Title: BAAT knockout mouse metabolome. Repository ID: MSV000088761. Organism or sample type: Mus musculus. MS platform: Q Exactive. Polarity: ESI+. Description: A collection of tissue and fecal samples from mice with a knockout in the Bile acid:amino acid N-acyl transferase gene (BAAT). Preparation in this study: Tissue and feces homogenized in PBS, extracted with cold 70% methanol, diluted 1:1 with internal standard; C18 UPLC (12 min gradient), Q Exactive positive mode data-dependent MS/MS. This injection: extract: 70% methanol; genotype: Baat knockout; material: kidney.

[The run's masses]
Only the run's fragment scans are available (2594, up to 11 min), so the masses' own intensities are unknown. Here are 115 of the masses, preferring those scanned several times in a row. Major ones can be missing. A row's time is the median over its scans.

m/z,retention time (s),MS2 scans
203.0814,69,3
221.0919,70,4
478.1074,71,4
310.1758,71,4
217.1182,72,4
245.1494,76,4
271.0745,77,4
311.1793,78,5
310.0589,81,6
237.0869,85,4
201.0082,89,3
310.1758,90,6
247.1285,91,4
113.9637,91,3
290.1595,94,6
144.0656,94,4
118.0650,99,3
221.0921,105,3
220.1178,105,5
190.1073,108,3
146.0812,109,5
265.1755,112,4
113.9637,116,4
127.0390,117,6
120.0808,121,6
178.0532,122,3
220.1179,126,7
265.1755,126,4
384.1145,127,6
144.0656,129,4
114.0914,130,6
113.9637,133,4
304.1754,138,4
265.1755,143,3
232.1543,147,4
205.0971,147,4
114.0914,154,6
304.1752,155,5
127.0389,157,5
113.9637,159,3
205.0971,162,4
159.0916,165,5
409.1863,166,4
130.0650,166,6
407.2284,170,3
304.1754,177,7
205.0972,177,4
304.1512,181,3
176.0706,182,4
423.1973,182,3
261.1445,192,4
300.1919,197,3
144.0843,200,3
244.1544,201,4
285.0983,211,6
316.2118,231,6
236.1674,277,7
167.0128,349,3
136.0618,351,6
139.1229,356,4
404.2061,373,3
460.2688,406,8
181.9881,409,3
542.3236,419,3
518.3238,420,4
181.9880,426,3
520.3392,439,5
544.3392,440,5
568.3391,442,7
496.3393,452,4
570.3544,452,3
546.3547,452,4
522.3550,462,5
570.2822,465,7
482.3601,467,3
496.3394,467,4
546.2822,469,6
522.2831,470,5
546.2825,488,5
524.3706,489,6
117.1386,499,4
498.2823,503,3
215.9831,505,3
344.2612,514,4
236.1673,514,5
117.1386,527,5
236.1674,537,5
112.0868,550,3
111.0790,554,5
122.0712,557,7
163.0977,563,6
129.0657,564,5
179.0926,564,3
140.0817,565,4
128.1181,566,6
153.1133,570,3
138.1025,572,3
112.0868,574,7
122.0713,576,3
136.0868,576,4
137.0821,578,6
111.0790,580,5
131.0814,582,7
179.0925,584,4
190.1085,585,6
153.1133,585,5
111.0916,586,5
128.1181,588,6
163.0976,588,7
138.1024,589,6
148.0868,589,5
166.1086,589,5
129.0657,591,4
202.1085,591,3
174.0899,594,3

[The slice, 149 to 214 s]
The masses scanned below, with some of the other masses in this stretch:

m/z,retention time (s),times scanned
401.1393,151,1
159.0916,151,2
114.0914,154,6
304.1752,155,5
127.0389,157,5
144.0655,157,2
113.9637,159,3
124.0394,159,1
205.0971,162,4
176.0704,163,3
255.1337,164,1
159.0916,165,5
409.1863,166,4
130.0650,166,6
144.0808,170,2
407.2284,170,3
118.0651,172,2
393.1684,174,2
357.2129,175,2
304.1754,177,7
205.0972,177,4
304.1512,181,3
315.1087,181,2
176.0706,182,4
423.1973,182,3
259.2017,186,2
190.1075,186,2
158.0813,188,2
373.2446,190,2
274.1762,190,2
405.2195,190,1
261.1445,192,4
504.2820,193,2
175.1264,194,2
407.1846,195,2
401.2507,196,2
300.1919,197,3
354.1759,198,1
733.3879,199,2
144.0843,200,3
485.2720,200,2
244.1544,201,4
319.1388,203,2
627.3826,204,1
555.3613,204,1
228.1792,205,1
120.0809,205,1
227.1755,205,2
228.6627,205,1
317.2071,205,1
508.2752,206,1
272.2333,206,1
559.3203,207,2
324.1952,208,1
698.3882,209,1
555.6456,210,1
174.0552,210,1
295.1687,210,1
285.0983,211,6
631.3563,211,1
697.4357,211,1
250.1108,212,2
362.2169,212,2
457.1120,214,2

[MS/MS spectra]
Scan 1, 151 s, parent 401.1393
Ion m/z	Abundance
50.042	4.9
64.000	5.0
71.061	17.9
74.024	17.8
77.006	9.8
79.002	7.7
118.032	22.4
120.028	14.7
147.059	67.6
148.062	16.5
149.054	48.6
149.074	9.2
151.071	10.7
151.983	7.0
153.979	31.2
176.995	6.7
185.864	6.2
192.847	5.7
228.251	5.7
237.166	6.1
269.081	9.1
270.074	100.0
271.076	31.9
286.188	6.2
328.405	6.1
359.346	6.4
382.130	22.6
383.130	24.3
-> Fragments with one fitting formula: 74.024 C2H4NO2+, 71.061 C3H7N2+.

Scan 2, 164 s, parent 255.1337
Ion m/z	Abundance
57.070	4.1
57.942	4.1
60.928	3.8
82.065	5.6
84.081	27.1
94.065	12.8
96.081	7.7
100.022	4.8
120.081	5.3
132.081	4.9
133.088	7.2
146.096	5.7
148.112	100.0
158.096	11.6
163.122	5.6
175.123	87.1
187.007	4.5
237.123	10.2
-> [M+H]+ of C12H18N2O4; best candidate, uncertain: pyrraline, NC(CCCCn1c(C=O)ccc1CO)C(=O)O. (p = 0.70).
Structure candidates for C12H18N2O4 [M+H]+, most likely first: pyrraline, NC(CCCCn1c(C=O)ccc1CO)C(=O)O (0.70); NC(CCCCc1cc(CO)[nH]c1C=O)C(=O)O (0.04); not listed (0.26)
Annotated peaks: 57.070 C4H9+; 82.065 C5H8N+; 84.081 C5H10N+; 94.065 C6H8N+; 96.081 C6H10N+; 120.081 C8H10N+; 132.081 C9H10N+; 146.096 C10H12N+; 148.112 C10H14N+; 158.096 C11H12N+; 163.122 C10H15N2+; 175.123 C11H15N2+; 237.123 C12H17N2O3+

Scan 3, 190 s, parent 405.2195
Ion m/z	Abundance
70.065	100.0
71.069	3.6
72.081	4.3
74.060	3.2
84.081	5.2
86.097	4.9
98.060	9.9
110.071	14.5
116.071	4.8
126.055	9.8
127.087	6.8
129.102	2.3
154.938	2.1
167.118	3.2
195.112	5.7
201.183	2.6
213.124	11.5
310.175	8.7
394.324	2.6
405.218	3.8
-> Fragments with one fitting formula: 127.087 C6H11N2O+, 126.055 C6H8NO2+, 110.071 C5H8N3+, 98.060 C5H8NO+, 84.081 C5H10N+, 70.065 C4H8N+.

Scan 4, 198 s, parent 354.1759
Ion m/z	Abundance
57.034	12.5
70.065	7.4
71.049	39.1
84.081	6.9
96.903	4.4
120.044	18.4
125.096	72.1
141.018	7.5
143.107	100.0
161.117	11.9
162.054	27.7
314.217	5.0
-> Candidate ion formulas, none certain: C14H28NO9+ 0.84. Assuming C14H28NO9+: fragments: 162.054 C9H8NO2+, 161.117 C8H17O3+, 143.107 C8H15O2+, 141.018 C6H5O4+, 125.096 C8H13O+, 71.049 C4H7O+, 57.034 C3H5O+.

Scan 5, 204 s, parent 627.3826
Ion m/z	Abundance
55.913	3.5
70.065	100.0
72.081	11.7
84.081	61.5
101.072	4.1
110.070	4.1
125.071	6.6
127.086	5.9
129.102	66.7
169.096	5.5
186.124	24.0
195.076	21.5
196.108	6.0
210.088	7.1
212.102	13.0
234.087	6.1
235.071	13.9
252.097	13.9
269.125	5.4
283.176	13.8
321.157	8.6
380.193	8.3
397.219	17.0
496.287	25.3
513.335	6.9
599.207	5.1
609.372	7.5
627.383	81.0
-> Likely formula C28H50N8O8 ([M+H]+, ion C28H51N8O8+). (p = 0.80).
Annotated peaks: 70.065 C4H8N+; 72.081 C4H10N+; 84.081 C5H10N+; 101.072 C4H9N2O+; 110.070 C5H8N3+; 125.071 C6H9N2O+; 127.086 C6H11N2O+; 129.102 C6H13N2O+; 186.124 C8H16N3O2+; 195.076 C9H11N2O3+; 196.108 C9H14N3O2+; 210.088 C9H12N3O3+; 212.102 C9H14N3O3+; 234.087 C11H12N3O3+; 235.071 C11H11N2O4+; 321.157 C16H17N8+; 380.193 C17H26N5O5+; 397.219 C17H29N6O5+; 496.287 C22H38N7O6+; 513.335 C19H45N8O8+; 609.372 C28H49N8O7+; 627.383 C28H51N8O8+ precursor

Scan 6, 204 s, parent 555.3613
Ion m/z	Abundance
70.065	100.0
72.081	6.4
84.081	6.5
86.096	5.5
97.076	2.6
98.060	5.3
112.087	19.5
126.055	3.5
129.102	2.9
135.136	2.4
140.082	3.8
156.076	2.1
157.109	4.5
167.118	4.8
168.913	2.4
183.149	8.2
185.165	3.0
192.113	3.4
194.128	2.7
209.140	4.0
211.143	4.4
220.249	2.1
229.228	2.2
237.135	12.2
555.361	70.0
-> Tentative composition C25H47N8O6+. (p = 0.77).
Annotated peaks: 70.065 C4H8N+; 72.081 C4H10N+; 84.081 C5H10N+; 86.096 C5H12N+; 98.060 C5H8NO+; 112.087 C5H10N3+; 157.109 C6H13N4O+; 167.118 C9H15N2O+; 183.149 C10H19N2O+; 211.143 C11H19N2O2+; 237.135 C11H17N4O2+; 555.361 C25H47N8O6+ precursor

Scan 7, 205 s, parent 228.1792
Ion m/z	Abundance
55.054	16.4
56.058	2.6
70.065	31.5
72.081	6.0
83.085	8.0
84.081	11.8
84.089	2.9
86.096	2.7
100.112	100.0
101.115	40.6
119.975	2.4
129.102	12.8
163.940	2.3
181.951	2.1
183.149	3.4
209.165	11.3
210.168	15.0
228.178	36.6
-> Likely formula C12H22N2O2 ([M+H]+, ion C12H23N2O2+). The selected precursor is its M+1 isotope peak. (p = 0.86)

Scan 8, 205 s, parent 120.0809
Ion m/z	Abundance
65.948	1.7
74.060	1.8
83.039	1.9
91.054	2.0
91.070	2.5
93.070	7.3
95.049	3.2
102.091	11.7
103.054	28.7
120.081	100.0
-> Composition C8H10N+; not identified further. This scan alone may not settle the call. (p = 0.97).
Annotated peaks: 91.054 C7H7+; 93.070 C7H9+; 103.054 C8H7+; 120.081 C8H10N+ precursor

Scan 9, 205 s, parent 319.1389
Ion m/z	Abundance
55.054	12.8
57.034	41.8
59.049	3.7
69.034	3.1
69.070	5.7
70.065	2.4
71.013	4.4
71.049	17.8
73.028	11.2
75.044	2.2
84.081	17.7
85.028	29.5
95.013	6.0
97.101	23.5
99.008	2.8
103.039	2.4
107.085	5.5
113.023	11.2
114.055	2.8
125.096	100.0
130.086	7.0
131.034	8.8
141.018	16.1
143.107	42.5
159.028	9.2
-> Losses from the precursor: C6H8O6 to 143.107. Fragments with one fitting formula: 143.107 C8H15O2+, 141.018 C6H5O4+, 131.034 C5H7O4+, 130.086 C6H12NO2+, 125.096 C8H13O+, 113.023 C5H5O3+, 107.085 C8H11+, 97.101 C7H13+, 95.013 C5H3O2+, 85.028 C4H5O2+, 84.081 C5H10N+, 73.028 C3H5O2+, 71.049 C4H7O+, 69.070 C5H9+, 57.034 C3H5O+, 55.054 C4H7+.

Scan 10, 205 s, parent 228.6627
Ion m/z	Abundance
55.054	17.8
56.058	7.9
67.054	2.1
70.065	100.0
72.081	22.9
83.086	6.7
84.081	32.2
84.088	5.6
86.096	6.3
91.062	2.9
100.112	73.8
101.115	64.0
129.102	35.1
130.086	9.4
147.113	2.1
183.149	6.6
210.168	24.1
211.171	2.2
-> Not annotated.

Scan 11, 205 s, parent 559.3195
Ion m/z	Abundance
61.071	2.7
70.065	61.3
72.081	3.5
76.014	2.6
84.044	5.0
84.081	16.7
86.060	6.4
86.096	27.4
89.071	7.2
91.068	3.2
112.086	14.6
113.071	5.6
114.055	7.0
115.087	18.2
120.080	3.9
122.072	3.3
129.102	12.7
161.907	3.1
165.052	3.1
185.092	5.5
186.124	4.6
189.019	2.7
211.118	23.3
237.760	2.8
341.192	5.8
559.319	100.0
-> Candidate ion formulas, none certain: C23H43N8O8+ 0.10. Fragments with one fitting formula: 129.102 C6H13N2O+, 120.080 C8H10N+, 115.087 C5H11N2O+, 114.055 C5H8NO2+, 113.071 C5H9N2O+, 112.086 C5H10N3+, 89.071 C3H9N2O+, 86.096 C5H12N+, 86.060 C4H8NO+, 84.081 C5H10N+, 84.044 C4H6NO+, 72.081 C4H10N+, 70.065 C4H8N+.

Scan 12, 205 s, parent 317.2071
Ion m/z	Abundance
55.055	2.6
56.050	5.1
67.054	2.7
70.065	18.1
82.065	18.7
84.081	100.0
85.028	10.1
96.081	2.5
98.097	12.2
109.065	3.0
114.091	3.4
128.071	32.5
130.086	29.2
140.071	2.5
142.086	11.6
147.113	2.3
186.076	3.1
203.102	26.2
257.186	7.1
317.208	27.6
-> Likely formula C15H28N2O5 ([M+H]+, ion C15H29N2O5+). (p = 0.87).
Annotated peaks: 56.050 C3H6N+; 70.065 C4H8N+; 82.065 C5H8N+; 84.081 C5H10N+; 85.028 C4H5O2+; 98.097 C6H12N+; 128.071 C6H10NO2+; 130.086 C6H12NO2+; 142.086 C7H12NO2+; 203.102 C8H15N2O4+; 257.186 C13H25N2O3+; 317.208 C15H29N2O5+ precursor

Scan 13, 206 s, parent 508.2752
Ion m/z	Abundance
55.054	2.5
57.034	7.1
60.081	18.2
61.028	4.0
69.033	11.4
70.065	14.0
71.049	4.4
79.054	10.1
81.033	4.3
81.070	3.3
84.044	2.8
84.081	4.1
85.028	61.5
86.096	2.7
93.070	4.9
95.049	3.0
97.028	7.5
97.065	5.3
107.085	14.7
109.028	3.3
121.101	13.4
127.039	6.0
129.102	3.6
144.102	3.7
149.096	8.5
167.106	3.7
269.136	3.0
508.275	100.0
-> Candidate ion formulas, none certain: C23H42NO11+ 0.89. Assuming C23H42NO11+: fragments: 167.106 C10H15O2+, 149.096 C10H13O+, 127.039 C6H7O3+, 121.101 C9H13+, 109.028 C6H5O2+, 107.085 C8H11+, 97.065 C6H9O+, 97.028 C5H5O2+, 95.049 C6H7O+, 93.070 C7H9+, 85.028 C4H5O2+, 81.070 C6H9+, 81.033 C5H5O+, 79.054 C6H7+, 71.049 C4H7O+, 69.033 C4H5O+, 61.028 C2H5O2+, 57.034 C3H5O+, 55.054 C4H7+.

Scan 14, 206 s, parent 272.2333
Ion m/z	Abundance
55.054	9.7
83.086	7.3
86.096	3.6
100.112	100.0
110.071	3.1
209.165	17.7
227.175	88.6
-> Likely formula C14H29N3O2 ([M+H]+, ion C14H30N3O2+). This scan alone may not settle the call. (p = 0.75).
Structure candidates for C14H29N3O2 [M+H]+, most likely first: CCCCC(=O)NCCCCNCCCNC(C)=O (in silico) (0.13); CCCCC(=O)NCCCNCCCCNC(C)=O (in silico) (0.04); not listed (0.83)
Annotated peaks: 55.054 C4H7+; 83.086 C6H11+; 100.112 C6H14N+; 209.165 C12H21N2O+; 227.175 C12H23N2O2+

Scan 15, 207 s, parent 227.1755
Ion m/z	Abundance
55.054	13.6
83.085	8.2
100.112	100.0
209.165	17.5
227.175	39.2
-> [M+H]+ of C12H22N2O2; best candidate, uncertain: 1,8-diazacyclotetradecane-2,7-dione, O=C1CCCCC(=O)NCCCCCCN1. (p = 0.63).
Structure candidates for C12H22N2O2 [M+H]+, most likely first: 1,8-diazacyclotetradecane-2,7-dione, O=C1CCCCC(=O)NCCCCCCN1 (0.63); not listed (0.37)
Annotated peaks: 55.054 C4H7+; 83.085 C6H11+; 100.112 C6H14N+; 209.165 C12H21N2O+; 227.175 C12H23N2O2+ precursor

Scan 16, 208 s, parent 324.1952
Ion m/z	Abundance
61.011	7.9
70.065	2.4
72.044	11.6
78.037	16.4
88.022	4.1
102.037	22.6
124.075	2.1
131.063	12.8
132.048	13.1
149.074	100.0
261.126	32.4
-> Candidate ion formulas, none certain: C13H30N3O4S+ 0.47. Fragments with one fitting formula: 72.044 C3H6NO+.

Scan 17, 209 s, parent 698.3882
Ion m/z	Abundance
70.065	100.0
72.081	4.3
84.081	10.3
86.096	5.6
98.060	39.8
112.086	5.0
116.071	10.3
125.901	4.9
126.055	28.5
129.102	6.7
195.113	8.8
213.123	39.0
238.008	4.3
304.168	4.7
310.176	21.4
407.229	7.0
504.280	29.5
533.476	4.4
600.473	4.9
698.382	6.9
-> Likely O=C(O)C1CCCN1C(=O)C1CCCN1C(=O)C1CCCN1C(=O)C1CCCN1C(=O)C1CCCN1C(=O)C1CCCN1C(=O)C1CCCN1 or a close isomer (C35H51N7O8, [M+H]+). (p = 0.72).
Annotated peaks: 70.065 C4H8N+; 72.081 C4H10N+; 84.081 C5H10N+; 86.096 C5H12N+; 98.060 C5H8NO+; 112.086 C5H10N3+; 116.071 C5H10NO2+; 126.055 C6H8NO2+; 129.102 C6H13N2O+; 195.113 C10H15N2O2+; 213.123 C10H17N2O3+; 407.229 C20H31N4O5+; 504.280 C25H38N5O6+; 698.382 C35H52N7O8+ precursor

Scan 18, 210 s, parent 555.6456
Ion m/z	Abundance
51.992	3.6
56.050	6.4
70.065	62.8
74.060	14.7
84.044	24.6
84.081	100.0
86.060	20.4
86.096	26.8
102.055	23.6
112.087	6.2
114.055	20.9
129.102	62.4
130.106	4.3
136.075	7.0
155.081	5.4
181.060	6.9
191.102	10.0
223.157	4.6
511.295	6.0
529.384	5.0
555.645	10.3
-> Fragments with one fitting formula: 155.081 C7H11N2O2+, 136.075 C8H10NO+, 129.102 C6H13N2O+, 114.055 C5H8NO2+, 112.087 C5H10N3+, 102.055 C4H8NO2+, 86.096 C5H12N+, 86.060 C4H8NO+, 84.081 C5H10N+, 84.044 C4H6NO+, 74.060 C3H8NO+, 70.065 C4H8N+, 56.050 C3H6N+.

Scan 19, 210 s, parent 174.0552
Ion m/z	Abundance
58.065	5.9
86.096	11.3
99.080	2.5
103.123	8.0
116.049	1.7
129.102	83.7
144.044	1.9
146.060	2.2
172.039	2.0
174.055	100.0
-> Unknown.

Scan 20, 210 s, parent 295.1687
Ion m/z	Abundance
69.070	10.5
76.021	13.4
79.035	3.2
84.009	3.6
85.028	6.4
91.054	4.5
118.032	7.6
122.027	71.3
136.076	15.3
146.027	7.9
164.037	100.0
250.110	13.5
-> Tentative composition C12H27N2O4S+. This ion alone may not settle the call. (p = 0.65).
Annotated peaks: 69.070 C5H9+; 76.021 C2H6NS+; 85.028 C4H5O2+; 91.054 C7H7+; 118.032 C4H8NOS+; 122.027 C3H8NO2S+; 136.076 C8H10NO+; 146.027 C5H8NO2S+; 164.037 C5H10NO3S+; 250.110 C10H20NO4S+

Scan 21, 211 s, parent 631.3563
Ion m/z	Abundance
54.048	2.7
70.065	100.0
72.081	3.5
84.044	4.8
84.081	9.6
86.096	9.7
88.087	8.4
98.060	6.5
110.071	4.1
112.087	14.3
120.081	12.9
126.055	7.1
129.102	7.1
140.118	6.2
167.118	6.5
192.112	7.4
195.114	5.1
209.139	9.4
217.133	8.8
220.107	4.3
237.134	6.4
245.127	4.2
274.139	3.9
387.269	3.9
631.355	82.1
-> Tentative composition C30H47N8O7+. (p = 0.58).
Annotated peaks: 70.065 C4H8N+; 84.044 C4H6NO+; 84.081 C5H10N+; 86.096 C5H12N+; 88.087 C3H10N3+; 98.060 C5H8NO+; 110.071 C5H8N3+; 112.087 C5H10N3+; 120.081 C8H10N+; 126.055 C6H8NO2+; 129.102 C6H13N2O+; 140.118 C7H14N3+; 167.118 C9H15N2O+; 192.112 C10H14N3O+; 209.139 C10H17N4O+; 217.133 C13H17N2O+; 220.107 C11H14N3O2+; 631.355 C30H47N8O7+ precursor

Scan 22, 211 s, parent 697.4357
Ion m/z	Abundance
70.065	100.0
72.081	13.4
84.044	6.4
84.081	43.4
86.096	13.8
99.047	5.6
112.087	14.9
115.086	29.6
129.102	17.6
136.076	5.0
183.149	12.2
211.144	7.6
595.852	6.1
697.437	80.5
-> Candidate ion formulas, none certain: C35H61N4O10+ 0.20. Fragments with one fitting formula: 136.076 C8H10NO+, 129.102 C6H13N2O+, 115.086 C5H11N2O+, 112.087 C5H10N3+, 86.096 C5H12N+, 84.081 C5H10N+, 84.044 C4H6NO+, 72.081 C4H10N+, 70.065 C4H8N+.

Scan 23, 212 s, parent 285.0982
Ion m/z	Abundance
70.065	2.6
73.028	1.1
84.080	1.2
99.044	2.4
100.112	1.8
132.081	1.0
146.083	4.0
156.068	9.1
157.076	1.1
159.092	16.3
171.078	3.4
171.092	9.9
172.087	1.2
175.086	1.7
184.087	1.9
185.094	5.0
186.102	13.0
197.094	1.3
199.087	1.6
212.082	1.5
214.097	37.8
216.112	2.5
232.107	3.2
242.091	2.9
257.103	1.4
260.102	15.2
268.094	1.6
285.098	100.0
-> Fragments with one fitting formula: 171.092 C11H11N2+, 159.092 C10H11N2+, 99.044 C5H7O2+, 70.065 C4H8N+.

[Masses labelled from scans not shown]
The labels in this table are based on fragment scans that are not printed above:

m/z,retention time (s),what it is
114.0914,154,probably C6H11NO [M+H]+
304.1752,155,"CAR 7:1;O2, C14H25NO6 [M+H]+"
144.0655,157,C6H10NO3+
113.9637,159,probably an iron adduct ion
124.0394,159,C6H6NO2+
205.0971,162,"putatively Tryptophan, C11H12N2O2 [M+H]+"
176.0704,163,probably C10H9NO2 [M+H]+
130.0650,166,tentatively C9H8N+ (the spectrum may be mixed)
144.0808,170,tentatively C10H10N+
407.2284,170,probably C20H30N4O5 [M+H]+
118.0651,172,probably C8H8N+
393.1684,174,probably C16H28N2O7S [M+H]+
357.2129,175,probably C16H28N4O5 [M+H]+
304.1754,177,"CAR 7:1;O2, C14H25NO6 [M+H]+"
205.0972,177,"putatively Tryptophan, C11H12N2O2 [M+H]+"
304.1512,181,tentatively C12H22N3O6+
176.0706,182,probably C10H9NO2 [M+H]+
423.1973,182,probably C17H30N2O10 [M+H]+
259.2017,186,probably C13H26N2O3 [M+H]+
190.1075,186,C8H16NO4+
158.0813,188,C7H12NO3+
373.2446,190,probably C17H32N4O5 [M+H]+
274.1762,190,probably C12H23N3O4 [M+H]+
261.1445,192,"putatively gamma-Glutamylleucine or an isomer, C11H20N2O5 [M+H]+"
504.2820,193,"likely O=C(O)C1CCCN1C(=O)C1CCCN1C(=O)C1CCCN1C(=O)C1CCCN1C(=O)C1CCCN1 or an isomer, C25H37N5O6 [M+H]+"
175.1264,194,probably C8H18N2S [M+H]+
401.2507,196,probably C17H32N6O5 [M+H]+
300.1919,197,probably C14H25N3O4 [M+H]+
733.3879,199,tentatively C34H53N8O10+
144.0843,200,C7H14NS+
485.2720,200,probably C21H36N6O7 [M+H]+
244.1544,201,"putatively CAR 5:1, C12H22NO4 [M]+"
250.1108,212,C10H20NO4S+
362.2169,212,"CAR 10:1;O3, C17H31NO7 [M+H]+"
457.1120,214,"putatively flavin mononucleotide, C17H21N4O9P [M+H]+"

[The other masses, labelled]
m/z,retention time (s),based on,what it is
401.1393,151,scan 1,not assigned
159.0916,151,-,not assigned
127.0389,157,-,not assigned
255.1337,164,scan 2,"tentatively pyrraline, C12H18N2O4 [M+H]+"
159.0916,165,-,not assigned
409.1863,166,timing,probably [2M+H]+ of the molecule that gives 205.0971 (putatively Tryptophan)
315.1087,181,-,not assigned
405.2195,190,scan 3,not assigned
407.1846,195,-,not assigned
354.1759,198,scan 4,not assigned
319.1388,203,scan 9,not assigned
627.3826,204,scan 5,probably C28H50N8O8 [M+H]+
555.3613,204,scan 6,tentatively C25H47N8O6+
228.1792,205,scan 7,perhaps an isotope peak of C12H23N2O2+
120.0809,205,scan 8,probably C8H10N+
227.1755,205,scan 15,"tentatively 1,8-diazacyclotetradecane-2,7-dione, C12H22N2O2 [M+H]+, usually a lab contaminant"
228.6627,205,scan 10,not assigned
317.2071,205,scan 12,probably C15H28N2O5 [M+H]+
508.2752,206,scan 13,not assigned
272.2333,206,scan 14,probably C14H29N3O2 [M+H]+
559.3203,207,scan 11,not assigned
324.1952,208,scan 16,not assigned
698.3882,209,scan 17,"likely O=C(O)C1CCCN1C(=O)C1CCCN1C(=O)C1CCCN1C(=O)C1CCCN1C(=O)C1CCCN1C(=O)C1CCCN1C(=O)C1CCCN1 or an isomer, C35H51N7O8 [M+H]+"
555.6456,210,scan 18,not assigned
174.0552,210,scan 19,not assigned
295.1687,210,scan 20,tentatively C12H27N2O4S+
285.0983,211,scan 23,not assigned
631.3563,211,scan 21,tentatively C30H47N8O7+
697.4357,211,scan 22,not assigned

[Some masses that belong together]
- At 162 s, 2 masses probably come from one molecule, putatively Tryptophan (C11H12N2O2): 205.0971 [M+H]+ and 409.1863 [2M+H]+.